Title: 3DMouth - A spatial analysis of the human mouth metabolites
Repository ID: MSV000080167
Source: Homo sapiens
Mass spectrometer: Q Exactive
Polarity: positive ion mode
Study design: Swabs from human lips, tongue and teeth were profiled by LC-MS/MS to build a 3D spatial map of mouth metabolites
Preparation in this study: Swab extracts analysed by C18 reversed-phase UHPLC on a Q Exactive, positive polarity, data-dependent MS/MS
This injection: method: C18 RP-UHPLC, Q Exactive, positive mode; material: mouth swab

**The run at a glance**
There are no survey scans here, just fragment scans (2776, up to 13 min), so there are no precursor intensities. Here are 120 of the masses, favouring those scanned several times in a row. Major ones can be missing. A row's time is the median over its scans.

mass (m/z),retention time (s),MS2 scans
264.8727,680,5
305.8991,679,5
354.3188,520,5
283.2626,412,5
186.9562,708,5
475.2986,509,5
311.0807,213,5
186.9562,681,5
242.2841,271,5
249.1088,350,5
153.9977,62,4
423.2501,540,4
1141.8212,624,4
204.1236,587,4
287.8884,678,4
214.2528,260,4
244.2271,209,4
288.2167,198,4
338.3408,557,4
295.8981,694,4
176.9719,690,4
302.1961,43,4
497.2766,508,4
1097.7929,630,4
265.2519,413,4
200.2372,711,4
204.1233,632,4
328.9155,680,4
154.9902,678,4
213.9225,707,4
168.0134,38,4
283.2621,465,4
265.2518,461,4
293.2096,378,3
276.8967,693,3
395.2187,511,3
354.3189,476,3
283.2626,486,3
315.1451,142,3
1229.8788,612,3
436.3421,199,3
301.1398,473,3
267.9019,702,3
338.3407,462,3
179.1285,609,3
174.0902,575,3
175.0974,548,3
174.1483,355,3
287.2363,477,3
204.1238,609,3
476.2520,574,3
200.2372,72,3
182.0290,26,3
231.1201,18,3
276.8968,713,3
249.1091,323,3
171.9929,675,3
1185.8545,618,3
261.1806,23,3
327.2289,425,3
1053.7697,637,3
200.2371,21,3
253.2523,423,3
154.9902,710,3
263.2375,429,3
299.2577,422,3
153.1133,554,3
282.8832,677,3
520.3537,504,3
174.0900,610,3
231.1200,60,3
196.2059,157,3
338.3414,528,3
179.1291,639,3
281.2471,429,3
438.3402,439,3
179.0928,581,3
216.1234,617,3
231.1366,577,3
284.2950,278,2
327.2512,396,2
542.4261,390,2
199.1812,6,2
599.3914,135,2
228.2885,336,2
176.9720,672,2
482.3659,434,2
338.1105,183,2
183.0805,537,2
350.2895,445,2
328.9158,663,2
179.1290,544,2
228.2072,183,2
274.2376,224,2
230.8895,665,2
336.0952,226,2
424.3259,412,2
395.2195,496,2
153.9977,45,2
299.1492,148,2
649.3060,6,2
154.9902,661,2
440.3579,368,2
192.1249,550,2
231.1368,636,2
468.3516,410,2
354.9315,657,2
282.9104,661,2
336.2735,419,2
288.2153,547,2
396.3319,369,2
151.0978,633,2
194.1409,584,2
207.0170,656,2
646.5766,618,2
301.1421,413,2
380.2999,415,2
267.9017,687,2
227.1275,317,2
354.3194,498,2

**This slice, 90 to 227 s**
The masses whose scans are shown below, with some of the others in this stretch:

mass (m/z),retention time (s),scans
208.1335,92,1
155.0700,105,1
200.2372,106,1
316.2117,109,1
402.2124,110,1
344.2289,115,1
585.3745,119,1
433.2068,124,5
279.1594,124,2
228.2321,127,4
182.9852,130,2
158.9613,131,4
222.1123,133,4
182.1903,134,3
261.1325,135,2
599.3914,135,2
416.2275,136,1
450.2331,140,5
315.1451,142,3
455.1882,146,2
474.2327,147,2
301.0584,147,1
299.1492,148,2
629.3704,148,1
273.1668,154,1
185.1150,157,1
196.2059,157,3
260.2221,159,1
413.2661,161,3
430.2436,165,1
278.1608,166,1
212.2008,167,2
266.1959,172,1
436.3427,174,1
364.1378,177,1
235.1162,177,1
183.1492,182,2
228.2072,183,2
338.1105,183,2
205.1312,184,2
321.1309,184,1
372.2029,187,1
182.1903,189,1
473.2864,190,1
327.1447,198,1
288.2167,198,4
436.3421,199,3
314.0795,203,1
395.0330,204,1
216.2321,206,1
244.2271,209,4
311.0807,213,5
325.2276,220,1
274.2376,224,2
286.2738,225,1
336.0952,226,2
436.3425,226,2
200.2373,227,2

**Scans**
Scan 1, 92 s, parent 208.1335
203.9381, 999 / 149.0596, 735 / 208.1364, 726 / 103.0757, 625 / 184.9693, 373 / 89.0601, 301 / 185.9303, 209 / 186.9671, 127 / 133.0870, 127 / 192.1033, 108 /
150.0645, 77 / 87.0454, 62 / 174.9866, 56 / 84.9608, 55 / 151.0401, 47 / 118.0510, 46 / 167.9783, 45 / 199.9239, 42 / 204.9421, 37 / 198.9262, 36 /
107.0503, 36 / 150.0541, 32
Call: Best ion formula, uncertain: C12H18NO2+.

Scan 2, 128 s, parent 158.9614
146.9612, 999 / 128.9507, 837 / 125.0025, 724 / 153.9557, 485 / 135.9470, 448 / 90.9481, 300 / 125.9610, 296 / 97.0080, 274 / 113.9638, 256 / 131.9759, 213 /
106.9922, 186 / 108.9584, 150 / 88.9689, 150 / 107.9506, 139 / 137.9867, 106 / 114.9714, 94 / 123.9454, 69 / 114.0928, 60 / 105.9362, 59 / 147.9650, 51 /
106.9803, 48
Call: Likely salt cluster ion. (p = 0.80)

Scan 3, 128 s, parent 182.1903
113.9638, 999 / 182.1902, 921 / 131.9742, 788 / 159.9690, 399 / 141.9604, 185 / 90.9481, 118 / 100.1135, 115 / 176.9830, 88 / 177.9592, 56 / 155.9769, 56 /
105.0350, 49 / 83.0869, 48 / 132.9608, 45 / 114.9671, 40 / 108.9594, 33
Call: The ion is C12H24N+. Much of the strong signal is not assigned to this ion.

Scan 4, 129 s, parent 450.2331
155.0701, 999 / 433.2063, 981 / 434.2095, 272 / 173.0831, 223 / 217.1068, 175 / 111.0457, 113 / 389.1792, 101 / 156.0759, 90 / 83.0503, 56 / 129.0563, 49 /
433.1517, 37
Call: Likely 1,4,7,14,17,20-hexaoxacyclohexacosane-8,13,21,26-tetrone, O=C1CCCCC(=O)OCCOCCOC(=O)CCCCC(=O)OCCOCCO1 (C20H32O10, [M+NH4]+). (p = 0.74). Likely class: Carboxylic acids and derivatives.
Structure candidates for C20H32O10 [M+NH4]+, most likely first: 74% 1,4,7,14,17,20-hexaoxacyclohexacosane-8,13,21,26-tetrone, O=C1CCCCC(=O)OCCOCCOC(=O)CCCCC(=O)OCCOCCO1 | 26% something else
Annotated peaks: 83.0503 C5H7O+ | 111.0457 C6H7O2+ | 129.0563 C6H9O3+ | 155.0701 C8H11O3+ | 173.0831 C8H13O4+ | 217.1068 C10H17O5+ | 389.1792 C18H29O9+ loss of C2H7NO | 433.2063 C20H33O10+ loss of NH3

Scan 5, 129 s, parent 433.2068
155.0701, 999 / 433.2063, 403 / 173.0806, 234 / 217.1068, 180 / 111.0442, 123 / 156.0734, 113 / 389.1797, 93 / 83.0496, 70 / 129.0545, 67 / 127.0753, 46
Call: [M+H]+ of C20H32O10; best candidate, uncertain: 1,4,7,14,17,20-hexaoxacyclohexacosane-8,13,21,26-tetrone, O=C1CCCCC(=O)OCCOCCOC(=O)CCCCC(=O)OCCOCCO1. (p = 0.67).
Structure candidates for C20H32O10 [M+H]+, most likely first: 67% 1,4,7,14,17,20-hexaoxacyclohexacosane-8,13,21,26-tetrone, O=C1CCCCC(=O)OCCOCCOC(=O)CCCCC(=O)OCCOCCO1 | 33% something else
Annotated peaks: 83.0496 C5H7O+ | 111.0442 C6H7O2+ | 127.0753 C7H11O2+ | 129.0545 C6H9O3+ | 155.0701 C8H11O3+ | 173.0806 C8H13O4+ | 217.1068 C10H17O5+ | 389.1797 C18H29O9+ loss of C2H4O | 433.2063 C20H33O10+ precursor

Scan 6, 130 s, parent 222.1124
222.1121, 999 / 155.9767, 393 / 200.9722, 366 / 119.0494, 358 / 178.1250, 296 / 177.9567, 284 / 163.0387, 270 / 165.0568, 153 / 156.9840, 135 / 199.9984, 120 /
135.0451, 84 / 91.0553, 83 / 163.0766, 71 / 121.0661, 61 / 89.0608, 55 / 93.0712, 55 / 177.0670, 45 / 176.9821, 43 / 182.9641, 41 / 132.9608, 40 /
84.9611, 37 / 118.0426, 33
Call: The ion is C12H16NO3+. (p = 0.96).
Annotated peaks: 91.0553 C7H7+ loss of C5H9NO3 | 93.0712 C7H9+ loss of C5H7NO3 | 119.0494 C8H7O+ loss of C4H9NO2 | 121.0661 C8H9O+ loss of C4H7NO2 | 135.0451 C8H7O2+ loss of C4H9NO | 163.0387 C9H7O3+ loss of C3H9N | 163.0766 C10H11O2+ loss of C2H5NO | 165.0568 C9H9O3+ loss of C3H7N | 178.1250 C11H16NO+ loss of CO2 | 222.1121 C12H16NO3+ precursor

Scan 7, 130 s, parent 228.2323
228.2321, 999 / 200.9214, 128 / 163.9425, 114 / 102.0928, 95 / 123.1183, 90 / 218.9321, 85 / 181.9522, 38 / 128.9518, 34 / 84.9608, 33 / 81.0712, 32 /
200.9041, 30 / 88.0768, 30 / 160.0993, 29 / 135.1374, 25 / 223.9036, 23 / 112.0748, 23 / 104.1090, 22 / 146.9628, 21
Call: Best ion formula, uncertain: C14H30NO+. A better scan would help confirm this.

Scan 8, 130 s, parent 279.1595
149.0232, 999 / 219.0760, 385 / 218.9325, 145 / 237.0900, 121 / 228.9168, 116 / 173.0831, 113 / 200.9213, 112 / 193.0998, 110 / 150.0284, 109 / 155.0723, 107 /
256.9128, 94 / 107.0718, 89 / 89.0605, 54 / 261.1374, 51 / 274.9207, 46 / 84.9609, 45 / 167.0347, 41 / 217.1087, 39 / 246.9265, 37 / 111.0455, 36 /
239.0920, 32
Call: C16H23O4+; most likely C16H22O4 as [M+H]+. No structure assigned. (p = 0.81). Likely class: Benzene and substituted derivatives.
Structure candidates for C16H22O4 [M+H]+, most likely first: 6% Dibutyl phthalate, CCCCOC(=O)c1ccccc1C(=O)OCCCC | 4% Diisobutyl phthalate, CC(C)COC(=O)c1ccccc1C(=O)OCC(C)C | 90% something else
Annotated peaks: 107.0718 C4H11O3+ loss of C12H12O | 149.0232 C8H5O3+ loss of C8H18O | 155.0723 C8H11O3+ loss of C8H12O | 167.0347 C8H7O4+ loss of C8H16 | 173.0831 C8H13O4+ loss of C8H10

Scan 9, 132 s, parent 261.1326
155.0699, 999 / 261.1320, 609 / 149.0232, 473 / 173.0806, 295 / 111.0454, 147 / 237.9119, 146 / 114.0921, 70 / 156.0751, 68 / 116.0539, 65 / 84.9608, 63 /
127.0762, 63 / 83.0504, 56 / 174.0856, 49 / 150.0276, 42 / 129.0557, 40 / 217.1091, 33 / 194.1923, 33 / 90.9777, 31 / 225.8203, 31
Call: Reads as magnesium adduct ion (MgC12H19N3O2+). (p = 0.65)

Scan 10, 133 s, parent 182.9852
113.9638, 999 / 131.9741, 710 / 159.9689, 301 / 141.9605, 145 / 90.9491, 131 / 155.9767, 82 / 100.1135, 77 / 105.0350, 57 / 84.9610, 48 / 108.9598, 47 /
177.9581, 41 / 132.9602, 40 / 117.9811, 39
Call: Likely inorganic or metal-containing ion. (p = 0.80)

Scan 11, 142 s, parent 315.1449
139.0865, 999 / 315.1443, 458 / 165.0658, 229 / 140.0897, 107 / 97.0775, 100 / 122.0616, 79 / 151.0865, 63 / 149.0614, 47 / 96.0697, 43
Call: Low-mass fragments fit 97.0775 C5H9N2+. Tentative formulas, best first: C16H19N4O3+, score 0.41. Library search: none.

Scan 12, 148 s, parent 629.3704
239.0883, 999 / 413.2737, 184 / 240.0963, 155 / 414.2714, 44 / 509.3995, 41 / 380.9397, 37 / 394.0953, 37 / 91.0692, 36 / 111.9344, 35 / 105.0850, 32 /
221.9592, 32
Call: Tentative formulas, best first: C29H58O12P+, score 0.08. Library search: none.

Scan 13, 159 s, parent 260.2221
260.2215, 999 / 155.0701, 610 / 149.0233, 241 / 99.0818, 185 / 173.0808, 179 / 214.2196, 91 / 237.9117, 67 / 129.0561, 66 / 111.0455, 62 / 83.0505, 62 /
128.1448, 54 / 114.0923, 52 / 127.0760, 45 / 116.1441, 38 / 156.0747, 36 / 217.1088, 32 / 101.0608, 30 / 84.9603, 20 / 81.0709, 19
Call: Low-mass fragments fit 128.1448 C8H18N+, 116.1441 C7H18N+. No confident formula. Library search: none.

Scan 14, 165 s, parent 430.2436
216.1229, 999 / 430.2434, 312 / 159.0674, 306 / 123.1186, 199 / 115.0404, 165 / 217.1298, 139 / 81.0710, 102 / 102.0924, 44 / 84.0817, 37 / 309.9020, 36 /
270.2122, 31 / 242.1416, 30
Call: Likely COC(=O)CCC(=O)OCCN1C(C)(C)CC(OC(=O)CCC(=O)OC)CC1(C)C (C21H35NO8, [M+H]+). (p = 0.78). Likely class: Carboxylic acids and derivatives.
Structure candidates for C21H35NO8 [M+H]+, most likely first: 78% COC(=O)CCC(=O)OCCN1C(C)(C)CC(OC(=O)CCC(=O)OC)CC1(C)C | 22% something else
Annotated peaks: 81.0710 C6H9+ | 102.0924 C5H12NO+ | 115.0404 C5H7O3+ (*C(=O)CCC(=O)OC) | 123.1186 C9H15+ | 159.0674 C7H11O4+ (*CCOC(=O)CCC(=O)OC) | 216.1229 C10H18NO4+ | 430.2434 C21H36NO8+ precursor

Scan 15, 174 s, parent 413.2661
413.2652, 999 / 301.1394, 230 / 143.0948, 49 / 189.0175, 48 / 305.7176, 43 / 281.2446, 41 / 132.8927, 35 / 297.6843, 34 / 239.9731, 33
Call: [M+Na]+ of C24H38O4; a weak lead is Dioctyl Phthalate, CCCCCCCCOC(=O)c1ccccc1C(=O)OCCCCCCCC or something close to it. (p = 0.61). Likely class: Benzene and substituted derivatives.
Annotated peaks: 281.2446 C16H34NaO2+ loss of C8H4O2 | 301.1394 C16H22NaO4+ loss of C8H16 | 413.2652 C24H38NaO4+ precursor

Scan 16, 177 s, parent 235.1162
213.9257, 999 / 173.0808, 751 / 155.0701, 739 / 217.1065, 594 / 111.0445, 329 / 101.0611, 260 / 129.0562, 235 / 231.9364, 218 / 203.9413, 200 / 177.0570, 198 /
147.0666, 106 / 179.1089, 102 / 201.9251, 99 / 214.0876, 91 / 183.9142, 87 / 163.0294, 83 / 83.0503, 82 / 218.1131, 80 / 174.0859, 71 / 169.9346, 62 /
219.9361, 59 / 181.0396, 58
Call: C10H19O6+; most likely C10H18O6 as [M+H]+. No structure assigned. (p = 0.92).
Structure candidates for C10H18O6 [M+H]+, most likely first: 37% bis(2-hydroxyethyl) hexanedioate, O=C(CCCCC(=O)OCCO)OCCO | 4% 6-[2-(2-hydroxyethoxy)ethoxy]-6-oxohexanoic acid, O=C(O)CCCCC(=O)OCCOCCO | 59% something else
Annotated peaks: 83.0503 C5H7O+ loss of C5H12O5 | 101.0611 C5H9O2+ loss of C5H10O4 | 111.0445 C6H7O2+ | 129.0562 C6H9O3+ loss of C4H10O3 | 147.0666 C6H11O4+ loss of C4H8O2 | 155.0701 C8H11O3+ | 173.0808 C8H13O4+ loss of C2H6O2 | 217.1065 C10H17O5+ loss of H2O

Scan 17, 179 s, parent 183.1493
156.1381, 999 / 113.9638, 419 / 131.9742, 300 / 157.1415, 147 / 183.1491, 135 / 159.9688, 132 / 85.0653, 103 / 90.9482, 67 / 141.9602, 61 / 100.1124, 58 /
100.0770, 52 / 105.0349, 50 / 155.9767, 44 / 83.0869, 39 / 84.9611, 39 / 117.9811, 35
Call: C10H19N2O+; most likely C10H18N2O as [M+H]+. No structure assigned. (p = 0.84).
Annotated peaks: 85.0653 C5H9O+ loss of C5H10N2 | 100.0770 C5H10NO+ loss of C5H9N | 100.1124 C6H14N+ loss of C4H5NO | 156.1381 C9H18NO+ loss of HCN | 183.1491 C10H19N2O+ precursor

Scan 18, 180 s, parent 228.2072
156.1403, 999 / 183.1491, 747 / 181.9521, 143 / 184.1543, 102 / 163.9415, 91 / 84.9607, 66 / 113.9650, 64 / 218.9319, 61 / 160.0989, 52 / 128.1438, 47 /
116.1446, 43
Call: Best ion formula, uncertain: C12H26N3O+. (p = 0.85).
Annotated peaks: 116.1446 C7H18N+ loss of C5H8N2O | 128.1438 C8H18N+ loss of C4H8N2O | 156.1403 C9H18NO+ loss of C3H8N2 | 183.1491 C10H19N2O+ loss of C2H7N

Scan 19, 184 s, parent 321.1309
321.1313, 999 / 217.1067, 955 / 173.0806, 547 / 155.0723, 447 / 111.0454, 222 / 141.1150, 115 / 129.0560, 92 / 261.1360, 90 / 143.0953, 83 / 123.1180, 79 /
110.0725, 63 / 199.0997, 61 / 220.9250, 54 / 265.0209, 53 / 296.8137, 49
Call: Low-mass fragments fit 123.1180 C9H15+. No confident formula. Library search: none.

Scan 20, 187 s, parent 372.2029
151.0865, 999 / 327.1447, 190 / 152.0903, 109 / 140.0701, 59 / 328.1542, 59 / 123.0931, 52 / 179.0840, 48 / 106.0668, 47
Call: Losses from the precursor: C2H7N to 327.1447. Low-mass fragments fit 123.0931 C7H11N2+. Tentative formulas, best first: C19H26N5O3+, score 0.25. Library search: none.

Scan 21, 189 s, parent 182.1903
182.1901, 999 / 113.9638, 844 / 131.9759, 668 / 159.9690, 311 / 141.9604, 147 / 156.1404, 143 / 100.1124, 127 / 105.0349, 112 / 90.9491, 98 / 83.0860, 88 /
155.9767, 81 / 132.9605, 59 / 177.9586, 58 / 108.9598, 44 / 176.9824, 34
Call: The ion is C12H24N+. Much of the strong signal is not assigned to this ion.

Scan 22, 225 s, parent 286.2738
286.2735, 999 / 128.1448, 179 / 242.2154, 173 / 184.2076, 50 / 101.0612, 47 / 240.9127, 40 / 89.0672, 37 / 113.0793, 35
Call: Best ion formula, uncertain: C17H36NO2+.

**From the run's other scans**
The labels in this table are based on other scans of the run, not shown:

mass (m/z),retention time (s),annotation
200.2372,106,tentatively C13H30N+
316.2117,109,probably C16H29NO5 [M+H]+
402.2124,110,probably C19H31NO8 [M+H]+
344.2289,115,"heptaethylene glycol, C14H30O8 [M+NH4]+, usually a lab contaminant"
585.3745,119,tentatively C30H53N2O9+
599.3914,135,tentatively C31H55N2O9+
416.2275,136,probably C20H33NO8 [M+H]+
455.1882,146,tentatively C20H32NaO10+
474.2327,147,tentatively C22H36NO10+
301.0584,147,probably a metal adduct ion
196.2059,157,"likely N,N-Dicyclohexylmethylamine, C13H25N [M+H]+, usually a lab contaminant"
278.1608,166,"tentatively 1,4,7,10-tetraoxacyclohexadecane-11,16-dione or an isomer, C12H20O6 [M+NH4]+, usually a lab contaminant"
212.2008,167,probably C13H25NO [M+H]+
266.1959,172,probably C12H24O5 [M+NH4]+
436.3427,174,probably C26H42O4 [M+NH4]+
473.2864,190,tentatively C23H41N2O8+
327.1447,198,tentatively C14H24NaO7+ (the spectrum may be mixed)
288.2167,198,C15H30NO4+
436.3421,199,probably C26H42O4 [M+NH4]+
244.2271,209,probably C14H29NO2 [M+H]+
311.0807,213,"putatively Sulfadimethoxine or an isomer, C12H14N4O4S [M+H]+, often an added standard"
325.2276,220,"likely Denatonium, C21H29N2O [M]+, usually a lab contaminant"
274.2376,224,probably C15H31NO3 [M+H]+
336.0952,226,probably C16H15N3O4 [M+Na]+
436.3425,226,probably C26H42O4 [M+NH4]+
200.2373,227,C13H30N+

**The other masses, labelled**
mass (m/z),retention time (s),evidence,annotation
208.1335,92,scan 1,tentatively C12H18NO2+
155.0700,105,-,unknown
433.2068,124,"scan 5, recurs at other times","tentatively 1,4,7,14,17,20-hexaoxacyclohexacosane-8,13,21,26-tetrone, C20H32O10 [M+H]+, usually a lab contaminant (perhaps background, or a peak's tail)"
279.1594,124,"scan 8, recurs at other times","probably C16H22O4 [M+H]+ (perhaps background, or a peak's tail)"
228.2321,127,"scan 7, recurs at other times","tentatively C14H30NO+ (perhaps background, or a peak's tail)"
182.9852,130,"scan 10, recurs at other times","probably an inorganic or metal-containing ion (perhaps background, or a peak's tail)"
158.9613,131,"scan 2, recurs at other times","probably a salt cluster ion (perhaps background, or a peak's tail)"
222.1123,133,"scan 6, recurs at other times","C12H16NO3+ (perhaps background, or a peak's tail)"
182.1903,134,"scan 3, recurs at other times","probably C12H24N+ (the spectrum may be mixed) (perhaps background, or a peak's tail)"
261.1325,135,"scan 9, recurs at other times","probably a magnesium adduct ion (perhaps background, or a peak's tail)"
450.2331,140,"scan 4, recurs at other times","likely 1,4,7,14,17,20-hexaoxacyclohexacosane-8,13,21,26-tetrone, C20H32O10 [M+NH4]+, usually a lab contaminant (perhaps background, or a peak's tail)"
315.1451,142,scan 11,unknown
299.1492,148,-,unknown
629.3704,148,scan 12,unknown
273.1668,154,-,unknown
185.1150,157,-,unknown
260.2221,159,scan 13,unknown
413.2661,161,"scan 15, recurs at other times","tentatively Dioctyl Phthalate or an isomer, C24H38O4 [M+Na]+, usually a lab contaminant (perhaps background, or a peak's tail)"
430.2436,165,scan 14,"likely COC(=O)CCC(=O)OCCN1C(C)(C)CC(OC(=O)CCC(=O)OC)CC1(C)C, C21H35NO8 [M+H]+, usually a lab contaminant"
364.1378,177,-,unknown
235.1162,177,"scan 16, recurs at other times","probably C10H18O6 [M+H]+ (perhaps background, or a peak's tail)"
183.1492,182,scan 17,probably C10H18N2O [M+H]+
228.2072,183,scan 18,tentatively C12H26N3O+
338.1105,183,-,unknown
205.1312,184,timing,probably [M+Na]+ of the molecule that gives 183.1492 (C10H18N2O)
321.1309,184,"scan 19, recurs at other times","unknown (perhaps background, or a peak's tail)"
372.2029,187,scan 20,unknown
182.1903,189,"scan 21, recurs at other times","probably C12H24N+ (the spectrum may be mixed) (perhaps background, or a peak's tail)"
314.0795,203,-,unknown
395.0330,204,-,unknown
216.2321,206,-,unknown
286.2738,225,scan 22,tentatively C17H36NO2+

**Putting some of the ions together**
- At 182 s, 2 masses probably come from one molecule, C10H18N2O: 183.1492 [M+H]+ and 205.1312 [M+Na]+.